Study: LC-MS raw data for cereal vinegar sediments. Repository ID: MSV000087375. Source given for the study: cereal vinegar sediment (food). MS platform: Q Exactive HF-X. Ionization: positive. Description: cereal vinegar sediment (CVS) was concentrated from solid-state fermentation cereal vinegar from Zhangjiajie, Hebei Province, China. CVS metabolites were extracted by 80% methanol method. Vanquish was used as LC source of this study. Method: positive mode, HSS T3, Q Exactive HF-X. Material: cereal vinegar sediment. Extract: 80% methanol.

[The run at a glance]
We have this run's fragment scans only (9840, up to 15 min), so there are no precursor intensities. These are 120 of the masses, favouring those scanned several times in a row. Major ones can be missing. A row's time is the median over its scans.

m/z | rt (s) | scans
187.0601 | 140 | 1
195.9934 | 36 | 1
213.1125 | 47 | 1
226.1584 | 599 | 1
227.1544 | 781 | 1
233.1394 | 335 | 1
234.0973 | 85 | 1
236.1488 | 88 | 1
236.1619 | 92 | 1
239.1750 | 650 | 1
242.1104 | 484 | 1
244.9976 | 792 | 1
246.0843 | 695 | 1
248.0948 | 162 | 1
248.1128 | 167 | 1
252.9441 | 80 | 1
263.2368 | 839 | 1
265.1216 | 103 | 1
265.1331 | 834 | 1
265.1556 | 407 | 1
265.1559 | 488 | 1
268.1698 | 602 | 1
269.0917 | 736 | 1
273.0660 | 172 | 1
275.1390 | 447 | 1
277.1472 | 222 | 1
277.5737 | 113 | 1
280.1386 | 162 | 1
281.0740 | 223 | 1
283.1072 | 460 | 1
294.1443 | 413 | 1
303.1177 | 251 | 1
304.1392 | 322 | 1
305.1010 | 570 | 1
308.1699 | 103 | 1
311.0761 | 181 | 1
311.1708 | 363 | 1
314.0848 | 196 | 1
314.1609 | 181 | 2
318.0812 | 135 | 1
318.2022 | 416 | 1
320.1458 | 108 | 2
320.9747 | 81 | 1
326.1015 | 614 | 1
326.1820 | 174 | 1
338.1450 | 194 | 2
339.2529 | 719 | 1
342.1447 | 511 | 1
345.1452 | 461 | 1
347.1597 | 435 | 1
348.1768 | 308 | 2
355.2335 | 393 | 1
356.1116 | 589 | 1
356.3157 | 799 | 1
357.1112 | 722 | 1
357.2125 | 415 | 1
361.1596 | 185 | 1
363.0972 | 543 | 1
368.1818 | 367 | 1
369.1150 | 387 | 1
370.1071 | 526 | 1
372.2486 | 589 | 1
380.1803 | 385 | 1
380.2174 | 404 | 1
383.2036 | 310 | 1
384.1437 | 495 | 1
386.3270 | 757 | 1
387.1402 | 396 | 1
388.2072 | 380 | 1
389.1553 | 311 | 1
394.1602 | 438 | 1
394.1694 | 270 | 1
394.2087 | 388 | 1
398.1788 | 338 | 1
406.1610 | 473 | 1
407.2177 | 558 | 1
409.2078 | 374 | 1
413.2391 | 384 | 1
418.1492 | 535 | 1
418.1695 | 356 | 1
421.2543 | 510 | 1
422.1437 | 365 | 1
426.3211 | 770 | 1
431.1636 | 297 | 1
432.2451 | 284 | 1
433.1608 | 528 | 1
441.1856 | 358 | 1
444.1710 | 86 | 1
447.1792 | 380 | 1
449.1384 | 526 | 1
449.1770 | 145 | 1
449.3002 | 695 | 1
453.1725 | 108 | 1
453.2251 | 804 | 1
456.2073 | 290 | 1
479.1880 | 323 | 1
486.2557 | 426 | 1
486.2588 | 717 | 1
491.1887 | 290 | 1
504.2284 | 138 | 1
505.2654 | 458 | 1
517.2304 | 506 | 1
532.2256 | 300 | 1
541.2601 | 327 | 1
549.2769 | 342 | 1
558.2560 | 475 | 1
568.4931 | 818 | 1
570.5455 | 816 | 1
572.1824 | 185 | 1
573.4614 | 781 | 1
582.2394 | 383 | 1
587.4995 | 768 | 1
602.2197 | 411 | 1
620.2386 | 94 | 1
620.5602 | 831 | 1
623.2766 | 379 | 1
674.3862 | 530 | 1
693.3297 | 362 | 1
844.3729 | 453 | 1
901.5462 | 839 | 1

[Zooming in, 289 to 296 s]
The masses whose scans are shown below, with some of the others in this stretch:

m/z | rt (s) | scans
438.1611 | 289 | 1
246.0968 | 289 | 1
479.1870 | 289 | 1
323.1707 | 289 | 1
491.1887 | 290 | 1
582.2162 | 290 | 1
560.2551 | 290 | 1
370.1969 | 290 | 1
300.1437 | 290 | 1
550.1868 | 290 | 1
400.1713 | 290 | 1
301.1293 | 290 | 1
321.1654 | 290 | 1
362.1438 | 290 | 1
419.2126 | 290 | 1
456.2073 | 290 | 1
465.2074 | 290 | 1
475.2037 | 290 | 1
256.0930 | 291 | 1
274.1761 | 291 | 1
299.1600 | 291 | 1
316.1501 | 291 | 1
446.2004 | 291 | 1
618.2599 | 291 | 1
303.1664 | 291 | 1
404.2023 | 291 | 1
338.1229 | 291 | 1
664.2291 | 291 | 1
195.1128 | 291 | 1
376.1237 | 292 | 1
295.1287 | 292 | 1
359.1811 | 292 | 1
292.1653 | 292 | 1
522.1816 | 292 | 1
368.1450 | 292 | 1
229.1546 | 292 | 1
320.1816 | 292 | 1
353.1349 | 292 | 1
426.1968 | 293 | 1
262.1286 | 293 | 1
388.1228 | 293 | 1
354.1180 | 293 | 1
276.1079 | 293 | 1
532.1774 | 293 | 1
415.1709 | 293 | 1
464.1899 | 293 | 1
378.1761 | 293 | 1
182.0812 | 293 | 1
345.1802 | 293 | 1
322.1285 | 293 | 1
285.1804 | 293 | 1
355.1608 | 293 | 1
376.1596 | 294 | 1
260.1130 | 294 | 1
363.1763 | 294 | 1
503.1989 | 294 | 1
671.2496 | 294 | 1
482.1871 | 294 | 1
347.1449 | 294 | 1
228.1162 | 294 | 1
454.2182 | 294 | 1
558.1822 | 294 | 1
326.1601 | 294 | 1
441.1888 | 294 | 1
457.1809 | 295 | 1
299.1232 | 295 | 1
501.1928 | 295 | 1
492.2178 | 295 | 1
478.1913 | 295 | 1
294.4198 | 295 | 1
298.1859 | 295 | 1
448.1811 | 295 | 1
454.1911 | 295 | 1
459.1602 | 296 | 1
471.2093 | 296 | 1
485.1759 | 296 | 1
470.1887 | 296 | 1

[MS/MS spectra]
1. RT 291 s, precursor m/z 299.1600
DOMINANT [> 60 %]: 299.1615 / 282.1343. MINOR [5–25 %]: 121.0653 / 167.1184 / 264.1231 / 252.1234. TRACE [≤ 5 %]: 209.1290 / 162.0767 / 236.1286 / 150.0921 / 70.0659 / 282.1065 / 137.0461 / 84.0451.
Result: Ion formula C14H23N2O5+; adduct and structure open.
Peaks:
  121.0653 C8H9O+ loss of C6H14N2O4
  162.0767 C6H12NO4+ loss of C8H11NO
  167.1184 C9H15N2O+ loss of C5H8O4
  209.1290 C11H17N2O2+ loss of C3H6O3
  236.1286 C13H18NO3+ loss of CH5NO2
  252.1234 C13H18NO4+ loss of CH5NO
  282.1343 C14H20NO5+ loss of NH3
  299.1615 C14H23N2O5+ precursor

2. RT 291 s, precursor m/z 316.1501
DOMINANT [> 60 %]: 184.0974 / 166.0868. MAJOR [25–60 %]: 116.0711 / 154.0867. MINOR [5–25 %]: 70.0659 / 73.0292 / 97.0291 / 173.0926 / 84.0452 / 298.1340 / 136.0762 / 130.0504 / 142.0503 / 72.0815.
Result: Ion C13H22N3O6+, likely [M+H]+ of C13H21N3O6; structure open.
Peaks:
  70.0659 C4H8N+
  72.0815 C4H10N+
  73.0292 C3H5O2+
  84.0452 C4H6NO+
  97.0291 C5H5O2+
  116.0711 C5H10NO2+
  130.0504 C5H8NO3+ loss of C8H14N2O3
  136.0762 C8H10NO+ loss of C5H12N2O5
  142.0503 C6H8NO3+ loss of C7H14N2O3
  154.0867 C8H12NO2+ loss of C5H10N2O4
  166.0868 C9H12NO2+ loss of C4H10N2O4
  173.0926 C7H13N2O3+ loss of C6H9NO3
  184.0974 C9H14NO3+ loss of C4H8N2O3

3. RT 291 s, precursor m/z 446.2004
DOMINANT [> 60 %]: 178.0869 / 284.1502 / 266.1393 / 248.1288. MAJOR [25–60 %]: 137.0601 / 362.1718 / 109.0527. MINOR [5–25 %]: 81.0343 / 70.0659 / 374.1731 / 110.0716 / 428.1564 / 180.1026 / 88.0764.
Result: Precursor loses C6H10O5 to 284.1502, C6H12O6 to 266.1393. Small ions: 110.0716 C5H8N3+, 88.0764 C4H10NO+, 81.0343 C5H5O+, 70.0659 C4H8N+. No formula scored well. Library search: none.

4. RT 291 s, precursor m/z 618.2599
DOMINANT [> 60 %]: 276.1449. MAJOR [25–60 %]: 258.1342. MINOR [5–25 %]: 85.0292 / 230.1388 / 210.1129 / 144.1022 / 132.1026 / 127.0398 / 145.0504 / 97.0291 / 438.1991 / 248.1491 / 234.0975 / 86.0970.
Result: Ion C24H44NO17+, likely [M+H]+ of C24H43NO17; structure open.
Peaks:
  85.0292 C4H5O2+
  86.0970 C5H12N+
  97.0291 C5H5O2+
  127.0398 C6H7O3+
  132.1026 C6H14NO2+
  144.1022 C7H14NO2+
  145.0504 C6H9O4+
  210.1129 C11H16NO3+
  230.1388 C11H20NO4+
  234.0975 C9H16NO6+
  258.1342 C12H20NO5+
  276.1449 C12H22NO6+
  438.1991 C18H32NO11+ loss of C6H12O6

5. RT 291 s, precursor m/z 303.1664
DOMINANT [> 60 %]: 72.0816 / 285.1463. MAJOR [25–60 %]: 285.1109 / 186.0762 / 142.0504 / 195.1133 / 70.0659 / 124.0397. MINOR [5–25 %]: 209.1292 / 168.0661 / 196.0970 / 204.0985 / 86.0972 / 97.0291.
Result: Small ions: 168.0661 C8H10NO3+, 142.0504 C6H8NO3+, 124.0397 C6H6NO2+, 97.0291 C5H5O2+, 86.0972 C5H12N+, 72.0816 C4H10N+, 70.0659 C4H8N+. No formula scored well. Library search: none.

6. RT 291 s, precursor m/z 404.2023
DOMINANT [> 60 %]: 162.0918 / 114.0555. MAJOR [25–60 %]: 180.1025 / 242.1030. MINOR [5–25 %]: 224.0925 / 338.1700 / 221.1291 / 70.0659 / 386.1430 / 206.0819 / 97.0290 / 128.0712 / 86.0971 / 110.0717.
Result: Ion formula C17H30N3O8+; adduct and structure open. Another ion of the same compound would help confirm this.
Peaks:
  70.0659 C4H8N+
  86.0971 C5H12N+
  97.0290 C5H5O2+
  110.0717 C5H8N3+
  114.0555 C5H8NO2+
  128.0712 C6H10NO2+
  162.0918 C10H12NO+
  180.1025 C10H14NO2+
  206.0819 C11H12NO3+
  221.1291 C12H17N2O2+ loss of C5H13NO6
  224.0925 C11H14NO4+ loss of C6H16N2O4
  242.1030 C11H16NO5+ loss of C6H14N2O3

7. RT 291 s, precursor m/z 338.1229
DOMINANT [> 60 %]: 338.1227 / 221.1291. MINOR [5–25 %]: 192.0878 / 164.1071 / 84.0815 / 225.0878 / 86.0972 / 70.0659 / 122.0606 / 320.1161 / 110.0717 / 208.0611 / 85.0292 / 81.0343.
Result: Small ions: 122.0606 C7H8NO+, 110.0717 C5H8N3+, 86.0972 C5H12N+, 85.0292 C4H5O2+, 84.0815 C5H10N+, 81.0343 C5H5O+, 70.0659 C4H8N+. No formula scored well. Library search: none.

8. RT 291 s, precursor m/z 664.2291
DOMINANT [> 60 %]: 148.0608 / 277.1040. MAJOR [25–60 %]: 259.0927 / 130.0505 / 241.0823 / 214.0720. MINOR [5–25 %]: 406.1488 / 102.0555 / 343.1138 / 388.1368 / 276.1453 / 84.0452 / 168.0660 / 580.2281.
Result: Ion C25H38N5O16+, likely [M+H]+ of C25H37N5O16; structure open.
Chance of each structure for C25H37N5O16 [M+H]+:
  gamma-Glu-gamma-Glu-gamma-Glu-gamma-Glu-Glu, NC(CCC(=O)NC(CCC(=O)NC(CCC(=O)NC(CCC(=O)NC(CCC(=O)O)C(=O)O)C(=O)O)C(=O)O)C(=O)O)C(=O)O: 0.23
  NC(CCC(=O)NC(CCC(=O)O)C(=O)NC(CCC(=O)NC(CCC(=O)NC(CCC(=O)O)C(=O)O)C(=O)O)C(=O)O)C(=O)O: 0.06
  NC(CCC(=O)NC(CCC(=O)NC(CCC(=O)O)C(=O)NC(CCC(=O)NC(CCC(=O)O)C(=O)O)C(=O)O)C(=O)O)C(=O)O: 0.04
  NC(CCC(=O)NC(CCC(=O)NC(CCC(=O)O)C(=O)NC(CCC(=O)O)C(=O)NC(CCC(=O)O)C(=O)O)C(=O)O)C(=O)O: 0.04
  other: 0.63
Peaks:
  84.0452 C4H6NO+
  102.0555 C4H8NO2+
  130.0505 C5H8NO3+
  148.0608 C5H10NO4+
  168.0660 C8H10NO3+
  214.0720 C9H12NO5+
  241.0823 C10H13N2O5+
  259.0927 C8H13N5O5+•
  276.1453 C12H22NO6+
  277.1040 C10H17N2O7+
  343.1138 C12H17N5O7+•
  388.1368 C15H22N3O9+

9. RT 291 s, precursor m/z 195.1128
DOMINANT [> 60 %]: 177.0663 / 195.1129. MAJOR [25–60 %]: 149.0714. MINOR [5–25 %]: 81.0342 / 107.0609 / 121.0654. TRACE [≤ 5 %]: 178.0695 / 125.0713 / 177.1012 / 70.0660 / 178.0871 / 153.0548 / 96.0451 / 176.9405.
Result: Ion C10H15N2O2+, likely [M+H]+ of C10H14N2O2; structure open.

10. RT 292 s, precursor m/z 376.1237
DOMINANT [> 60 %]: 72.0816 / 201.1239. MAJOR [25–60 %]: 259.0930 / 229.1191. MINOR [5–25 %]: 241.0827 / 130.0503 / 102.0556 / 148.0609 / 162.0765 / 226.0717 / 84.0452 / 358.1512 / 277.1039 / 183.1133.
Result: Small ions: 130.0503 C5H8NO3+, 102.0556 C4H8NO2+, 84.0452 C4H6NO+, 72.0816 C4H10N+. No formula scored well. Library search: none.

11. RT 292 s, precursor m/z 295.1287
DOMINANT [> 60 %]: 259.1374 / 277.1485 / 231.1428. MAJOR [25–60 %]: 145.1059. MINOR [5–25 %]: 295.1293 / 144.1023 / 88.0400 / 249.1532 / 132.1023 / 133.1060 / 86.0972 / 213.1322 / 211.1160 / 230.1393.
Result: Ion formula C14H19N2O5+; adduct and structure open. Another ion of the same compound would help confirm this. Much of the strong signal is not assigned to this ion.

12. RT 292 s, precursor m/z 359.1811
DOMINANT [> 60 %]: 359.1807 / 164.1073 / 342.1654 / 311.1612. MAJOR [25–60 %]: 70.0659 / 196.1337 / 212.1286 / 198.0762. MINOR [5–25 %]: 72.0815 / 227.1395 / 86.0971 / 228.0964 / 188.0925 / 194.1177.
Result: Precursor loses C5H8O4 to 227.1395. Small ions: 164.1073 C10H14NO+, 86.0971 C5H12N+, 72.0815 C4H10N+, 70.0659 C4H8N+. No formula scored well. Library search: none.

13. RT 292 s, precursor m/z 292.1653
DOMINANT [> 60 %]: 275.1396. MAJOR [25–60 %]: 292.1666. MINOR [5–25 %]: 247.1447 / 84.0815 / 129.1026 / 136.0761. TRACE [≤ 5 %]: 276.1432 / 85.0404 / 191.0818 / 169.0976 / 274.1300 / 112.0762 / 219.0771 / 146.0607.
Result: Ion formula C15H22N3O3+; adduct and structure open.
Peaks:
  84.0815 C5H10N+
  85.0404 C3H5N2O+
  129.1026 C6H13N2O+ loss of C9H9NO2
  136.0761 C8H10NO+ loss of C7H12N2O2
  247.1447 C14H19N2O2+ loss of CH3NO
  275.1396 C15H19N2O3+ loss of NH3
  292.1666 C15H22N3O3+ precursor

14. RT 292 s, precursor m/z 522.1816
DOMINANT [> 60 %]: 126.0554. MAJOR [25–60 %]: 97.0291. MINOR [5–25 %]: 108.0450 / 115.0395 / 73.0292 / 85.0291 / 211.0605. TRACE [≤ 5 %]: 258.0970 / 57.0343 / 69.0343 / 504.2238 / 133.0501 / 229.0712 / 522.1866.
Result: Tentative composition C21H32NO14+.
Peaks:
  57.0343 C3H5O+
  69.0343 C4H5O+
  73.0292 C3H5O2+
  85.0291 C4H5O2+
  97.0291 C5H5O2+
  108.0450 C6H6NO+
  115.0395 C5H7O3+
  126.0554 C6H8NO2+
  211.0605 C10H11O5+
  522.1866 C21H32NO14+ precursor

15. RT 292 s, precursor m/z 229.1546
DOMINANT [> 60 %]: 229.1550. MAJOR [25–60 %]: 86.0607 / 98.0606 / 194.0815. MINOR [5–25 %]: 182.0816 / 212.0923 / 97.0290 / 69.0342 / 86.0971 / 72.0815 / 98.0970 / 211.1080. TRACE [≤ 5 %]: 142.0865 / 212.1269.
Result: Tentative composition C11H21N2O3+. This scan alone may not settle the call.
Peaks:
  69.0342 C4H5O+ loss of C7H16N2O2
  72.0815 C4H10N+ loss of C7H11NO3
  86.0607 C4H8NO+ loss of C7H13NO2
  86.0971 C5H12N+ loss of C6H9NO3
  97.0290 C5H5O2+ loss of C6H16N2O
  98.0606 C5H8NO+ loss of C6H13NO2
  98.0970 C6H12N+ loss of C5H9NO3
  142.0865 C7H12NO2+ loss of C4H9NO
  229.1550 C11H21N2O3+ precursor

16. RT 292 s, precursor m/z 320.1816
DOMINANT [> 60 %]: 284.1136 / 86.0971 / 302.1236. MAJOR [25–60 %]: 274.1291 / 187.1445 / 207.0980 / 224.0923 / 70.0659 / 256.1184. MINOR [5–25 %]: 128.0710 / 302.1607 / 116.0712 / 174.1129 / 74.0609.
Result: Ion C13H26N3O6+, likely [M+H]+ of C13H25N3O6; structure open. Class: Polypeptides.
Peaks:
  70.0659 C4H8N+
  74.0609 C3H8NO+
  86.0971 C5H12N+
  116.0712 C5H10NO2+
  128.0710 C6H10NO2+ loss of C7H16N2O4
  174.1129 C8H16NO3+ loss of C5H10N2O3
  187.1445 C9H19N2O2+ loss of C4H7NO4
  207.0980 C7H15N2O5+ loss of C6H11NO
  224.0923 C11H14NO4+
  256.1184 C12H18NO5+
  274.1291 C12H20NO6+ loss of CH6N2

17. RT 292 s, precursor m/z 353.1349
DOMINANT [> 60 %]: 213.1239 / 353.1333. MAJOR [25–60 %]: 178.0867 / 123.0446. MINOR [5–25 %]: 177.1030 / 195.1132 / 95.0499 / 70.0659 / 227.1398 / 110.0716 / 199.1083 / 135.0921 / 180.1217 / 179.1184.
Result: Precursor loses C6H8O6 to 177.1030. Small ions: 135.0921 C8H11N2+, 123.0446 C7H7O2+, 110.0716 C5H8N3+, 95.0499 C6H7O+, 70.0659 C4H8N+. Candidate ion formulas, none certain: C16H21N2O7+ 0.27. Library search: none.

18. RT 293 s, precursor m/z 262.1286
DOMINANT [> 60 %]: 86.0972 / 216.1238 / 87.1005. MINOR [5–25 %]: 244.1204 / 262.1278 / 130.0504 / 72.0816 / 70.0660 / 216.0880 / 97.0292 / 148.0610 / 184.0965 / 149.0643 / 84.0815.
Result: Ion C11H20NO6+, likely [M+H]+ of C11H19NO6; structure open. Class: Carboxylic acids and derivatives.
Peaks:
  70.0660 C4H8N+ loss of C7H12O6
  72.0816 C4H10N+ loss of C7H10O6
  84.0815 C5H10N+ loss of C6H10O6
  86.0972 C5H12N+ loss of C6H8O6
  97.0292 C5H5O2+ loss of C6H15NO4
  130.0504 C5H8NO3+ loss of C6H12O3
  148.0610 C5H10NO4+ loss of C6H10O2
  216.0880 C9H14NO5+ loss of C2H6O
  216.1238 C10H18NO4+ loss of CH2O2
  262.1278 C11H20NO6+ precursor

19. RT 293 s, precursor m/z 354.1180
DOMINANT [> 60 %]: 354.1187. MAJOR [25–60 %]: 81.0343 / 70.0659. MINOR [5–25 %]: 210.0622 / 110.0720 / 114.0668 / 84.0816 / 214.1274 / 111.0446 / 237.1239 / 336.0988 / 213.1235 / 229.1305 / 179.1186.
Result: Small ions: 114.0668 C4H8N3O+, 111.0446 C6H7O2+, 110.0720 C5H8N3+, 84.0816 C5H10N+, 81.0343 C5H5O+, 70.0659 C4H8N+. No formula scored well. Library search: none.

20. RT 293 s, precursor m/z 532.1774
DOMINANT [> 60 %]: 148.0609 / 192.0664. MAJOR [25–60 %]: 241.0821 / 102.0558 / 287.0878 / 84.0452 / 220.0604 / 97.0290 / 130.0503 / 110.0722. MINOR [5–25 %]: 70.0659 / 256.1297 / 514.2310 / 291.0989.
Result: Small ions: 148.0609 C5H10NO4+, 130.0503 C5H8NO3+, 110.0722 C5H8N3+, 102.0558 C4H8NO2+, 97.0290 C5H5O2+, 84.0452 C4H6NO+, 70.0659 C4H8N+. No formula scored well. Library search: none.

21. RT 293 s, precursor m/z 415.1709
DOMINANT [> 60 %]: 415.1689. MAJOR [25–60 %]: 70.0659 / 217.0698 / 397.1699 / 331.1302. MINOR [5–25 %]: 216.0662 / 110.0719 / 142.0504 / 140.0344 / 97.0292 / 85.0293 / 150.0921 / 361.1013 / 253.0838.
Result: Small ions: 150.0921 C9H12NO+, 142.0504 C6H8NO3+, 140.0344 C6H6NO3+, 110.0719 C5H8N3+, 97.0292 C5H5O2+, 85.0293 C4H5O2+, 70.0659 C4H8N+. No formula scored well. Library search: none.

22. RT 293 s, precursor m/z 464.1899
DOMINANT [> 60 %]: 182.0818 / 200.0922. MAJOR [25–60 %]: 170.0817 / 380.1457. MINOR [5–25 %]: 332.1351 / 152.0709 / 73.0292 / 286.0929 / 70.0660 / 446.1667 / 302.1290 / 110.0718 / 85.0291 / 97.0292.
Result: Small ions: 170.0817 C8H12NO3+, 152.0709 C8H10NO2+, 110.0718 C5H8N3+, 97.0292 C5H5O2+, 85.0291 C4H5O2+, 73.0292 C3H5O2+, 70.0660 C4H8N+. No formula scored well. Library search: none.

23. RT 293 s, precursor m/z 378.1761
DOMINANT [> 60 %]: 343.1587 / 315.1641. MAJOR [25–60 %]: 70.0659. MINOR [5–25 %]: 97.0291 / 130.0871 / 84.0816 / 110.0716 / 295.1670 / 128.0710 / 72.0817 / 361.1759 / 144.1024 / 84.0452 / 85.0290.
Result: Tentative composition C16H28NO9+. This scan alone may not settle the call.
Peaks:
  70.0659 C4H8N+
  72.0817 C4H10N+
  84.0452 C4H6NO+
  84.0816 C5H10N+
  85.0290 C4H5O2+
  97.0291 C5H5O2+
  128.0710 C6H10NO2+
  130.0871 C6H12NO2+
  144.1024 C7H14NO2+
  361.1759 C16H27NO8+•

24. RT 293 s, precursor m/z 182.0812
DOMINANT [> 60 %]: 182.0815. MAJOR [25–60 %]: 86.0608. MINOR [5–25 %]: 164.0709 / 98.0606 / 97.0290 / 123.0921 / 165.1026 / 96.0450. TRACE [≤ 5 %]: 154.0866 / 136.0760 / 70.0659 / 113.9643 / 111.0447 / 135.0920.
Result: Ion formula C9H12NO3+; adduct and structure open.
Peaks:
  70.0659 C4H8N+ loss of C5H4O3
  86.0608 C4H8NO+ loss of C5H4O2
  96.0450 C5H6NO+ loss of C4H6O2
  97.0290 C5H5O2+ loss of C4H7NO
  98.0606 C5H8NO+ loss of C4H4O2
  111.0447 C6H7O2+ loss of C3H5NO
  136.0760 C8H10NO+ loss of CH2O2
  154.0866 C8H12NO2+ loss of CO
  164.0709 C9H10NO2+ loss of H2O
  182.0815 C9H12NO3+ precursor

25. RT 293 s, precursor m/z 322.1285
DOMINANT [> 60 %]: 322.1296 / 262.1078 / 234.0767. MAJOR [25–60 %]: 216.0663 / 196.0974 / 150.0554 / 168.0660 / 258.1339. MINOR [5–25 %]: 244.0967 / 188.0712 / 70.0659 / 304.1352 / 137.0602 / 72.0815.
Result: Ion formula C16H20NO6+; adduct and structure open.
Peaks:
  70.0659 C4H8N+
  72.0815 C4H10N+
  137.0602 C8H9O2+ loss of C8H11NO4
  150.0554 C8H8NO2+ loss of C8H12O4
  168.0660 C8H10NO3+ loss of C8H10O3
  188.0712 C11H10NO2+ loss of C5H10O4
  196.0974 C10H14NO3+ loss of C6H6O3
  216.0663 C12H10NO3+ loss of C4H10O3
  234.0767 C12H12NO4+ loss of C4H8O2
  262.1078 C14H16NO4+ loss of C2H4O2
  322.1296 C16H20NO6+ precursor

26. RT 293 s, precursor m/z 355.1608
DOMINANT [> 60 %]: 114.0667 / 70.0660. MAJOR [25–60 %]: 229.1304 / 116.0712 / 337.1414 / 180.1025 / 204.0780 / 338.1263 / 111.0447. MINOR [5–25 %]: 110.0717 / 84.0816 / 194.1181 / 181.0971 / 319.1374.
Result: Small ions: 116.0712 C5H10NO2+, 114.0667 C4H8N3O+, 111.0447 C6H7O2+, 110.0717 C5H8N3+, 84.0816 C5H10N+, 70.0660 C4H8N+. Candidate ion formulas, none certain: C15H23N4O6+ 0.21. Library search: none.

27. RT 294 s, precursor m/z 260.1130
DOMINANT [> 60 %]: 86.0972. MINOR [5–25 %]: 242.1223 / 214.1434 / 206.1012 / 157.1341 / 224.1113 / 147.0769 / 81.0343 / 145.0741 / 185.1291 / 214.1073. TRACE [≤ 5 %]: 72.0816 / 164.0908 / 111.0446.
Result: Tentative composition C11H18NO6+. Another ion of the same compound would help confirm this.

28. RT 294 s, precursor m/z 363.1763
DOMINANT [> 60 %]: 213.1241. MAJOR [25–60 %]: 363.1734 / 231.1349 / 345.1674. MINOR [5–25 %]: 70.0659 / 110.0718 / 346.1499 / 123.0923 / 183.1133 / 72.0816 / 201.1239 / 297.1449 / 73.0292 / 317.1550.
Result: Ion formula C15H27N2O8+; adduct and structure open.
Peaks:
  70.0659 C4H8N+
  72.0816 C4H10N+
  73.0292 C3H5O2+
  123.0923 C7H11N2+
  183.1133 C9H15N2O2+ loss of C6H12O6
  201.1239 C9H17N2O3+ loss of C6H10O5
  213.1241 C10H17N2O3+ loss of C5H10O5
  231.1349 C10H19N2O4+ loss of C5H8O4
  297.1449 C14H21N2O5+
  345.1674 C15H25N2O7+ loss of H2O

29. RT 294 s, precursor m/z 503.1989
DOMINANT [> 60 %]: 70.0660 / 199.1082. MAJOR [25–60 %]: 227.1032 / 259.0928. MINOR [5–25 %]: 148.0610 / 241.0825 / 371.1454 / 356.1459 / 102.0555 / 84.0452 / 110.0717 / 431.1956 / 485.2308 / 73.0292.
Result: Ion C20H31N4O11+, likely [M+H]+ of C20H30N4O11; structure open.
Peaks:
  70.0660 C4H8N+
  73.0292 C3H5O2+
  84.0452 C4H6NO+
  102.0555 C4H8NO2+
  110.0717 C5H8N3+
  148.0610 C5H10NO4+
  199.1082 C9H15N2O3+
  227.1032 C10H15N2O4+
  241.0825 C10H13N2O5+
  259.0928 C10H15N2O6+
  356.1459 C15H22N3O7+ loss of C5H9NO4
  371.1454 C16H23N2O8+ loss of C4H8N2O3

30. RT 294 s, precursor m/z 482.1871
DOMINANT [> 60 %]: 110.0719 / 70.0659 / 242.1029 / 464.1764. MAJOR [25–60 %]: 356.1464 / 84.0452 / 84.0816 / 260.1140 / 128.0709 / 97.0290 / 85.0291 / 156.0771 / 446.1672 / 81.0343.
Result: Precursor loses 2 H2O to 446.1672. Small ions: 156.0771 C6H10N3O2+, 128.0709 C6H10NO2+, 110.0719 C5H8N3+, 97.0290 C5H5O2+, 85.0291 C4H5O2+, 84.0816 C5H10N+, 84.0452 C4H6NO+, 81.0343 C5H5O+, 70.0659 C4H8N+. No formula scored well. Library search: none.

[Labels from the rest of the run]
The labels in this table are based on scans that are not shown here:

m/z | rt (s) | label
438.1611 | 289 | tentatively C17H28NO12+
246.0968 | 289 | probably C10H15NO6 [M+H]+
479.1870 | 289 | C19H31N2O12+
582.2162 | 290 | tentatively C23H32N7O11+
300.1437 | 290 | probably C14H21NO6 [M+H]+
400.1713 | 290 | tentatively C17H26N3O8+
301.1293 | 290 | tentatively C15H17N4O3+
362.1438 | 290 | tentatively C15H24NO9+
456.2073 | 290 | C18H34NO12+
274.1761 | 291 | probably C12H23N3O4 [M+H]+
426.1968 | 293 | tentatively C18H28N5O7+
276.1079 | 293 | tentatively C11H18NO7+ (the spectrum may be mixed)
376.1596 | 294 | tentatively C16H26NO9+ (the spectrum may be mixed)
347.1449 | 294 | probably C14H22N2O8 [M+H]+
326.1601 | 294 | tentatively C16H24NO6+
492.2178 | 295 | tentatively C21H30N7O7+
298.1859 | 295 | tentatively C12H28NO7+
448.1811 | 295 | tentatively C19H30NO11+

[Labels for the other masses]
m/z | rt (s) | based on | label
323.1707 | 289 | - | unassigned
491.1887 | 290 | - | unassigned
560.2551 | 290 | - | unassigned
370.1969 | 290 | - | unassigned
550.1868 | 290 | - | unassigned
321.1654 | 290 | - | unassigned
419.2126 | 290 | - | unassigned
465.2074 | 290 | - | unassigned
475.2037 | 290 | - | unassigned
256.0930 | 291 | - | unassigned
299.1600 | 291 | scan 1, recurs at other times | C14H23N2O5+ (perhaps background, or a peak's tail)
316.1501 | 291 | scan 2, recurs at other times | probably C13H21N3O6 [M+H]+ (perhaps background, or a peak's tail)
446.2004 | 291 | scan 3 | unassigned
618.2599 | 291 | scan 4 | probably C24H43NO17 [M+H]+
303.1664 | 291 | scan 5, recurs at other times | unassigned (perhaps background, or a peak's tail)
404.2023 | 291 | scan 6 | probably C17H30N3O8+
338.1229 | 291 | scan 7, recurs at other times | unassigned (perhaps background, or a peak's tail)
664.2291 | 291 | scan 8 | probably C25H37N5O16 [M+H]+
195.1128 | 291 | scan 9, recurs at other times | probably C10H14N2O2 [M+H]+ (perhaps background, or a peak's tail)
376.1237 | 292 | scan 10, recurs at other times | unassigned (perhaps background, or a peak's tail)
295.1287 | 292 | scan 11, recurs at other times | probably C14H19N2O5+ (the spectrum may be mixed) (perhaps background, or a peak's tail)
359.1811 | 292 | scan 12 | unassigned
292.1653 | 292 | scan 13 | C15H22N3O3+
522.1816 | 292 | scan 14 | tentatively C21H32NO14+
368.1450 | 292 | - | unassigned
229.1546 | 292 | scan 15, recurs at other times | tentatively C11H21N2O3+ (perhaps background, or a peak's tail)
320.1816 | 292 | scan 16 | probably C13H25N3O6 [M+H]+
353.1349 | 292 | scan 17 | unassigned
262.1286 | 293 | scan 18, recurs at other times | probably C11H19NO6 [M+H]+ (perhaps background, or a peak's tail)
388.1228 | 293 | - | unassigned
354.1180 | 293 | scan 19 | unassigned
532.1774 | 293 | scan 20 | unassigned
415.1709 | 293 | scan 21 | unassigned
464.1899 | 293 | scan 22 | unassigned
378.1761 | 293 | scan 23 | tentatively C16H28NO9+
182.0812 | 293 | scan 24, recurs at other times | C9H12NO3+ (perhaps background, or a peak's tail)
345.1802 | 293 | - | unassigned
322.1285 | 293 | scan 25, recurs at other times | C16H20NO6+ (perhaps background, or a peak's tail)
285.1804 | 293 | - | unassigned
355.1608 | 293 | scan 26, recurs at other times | unassigned (perhaps background, or a peak's tail)
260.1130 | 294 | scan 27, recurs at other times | tentatively C11H18NO6+ (perhaps background, or a peak's tail)
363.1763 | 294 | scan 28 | C15H27N2O8+
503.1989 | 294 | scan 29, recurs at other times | probably C20H30N4O11 [M+H]+ (perhaps background, or a peak's tail)
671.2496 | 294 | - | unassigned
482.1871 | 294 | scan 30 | unassigned
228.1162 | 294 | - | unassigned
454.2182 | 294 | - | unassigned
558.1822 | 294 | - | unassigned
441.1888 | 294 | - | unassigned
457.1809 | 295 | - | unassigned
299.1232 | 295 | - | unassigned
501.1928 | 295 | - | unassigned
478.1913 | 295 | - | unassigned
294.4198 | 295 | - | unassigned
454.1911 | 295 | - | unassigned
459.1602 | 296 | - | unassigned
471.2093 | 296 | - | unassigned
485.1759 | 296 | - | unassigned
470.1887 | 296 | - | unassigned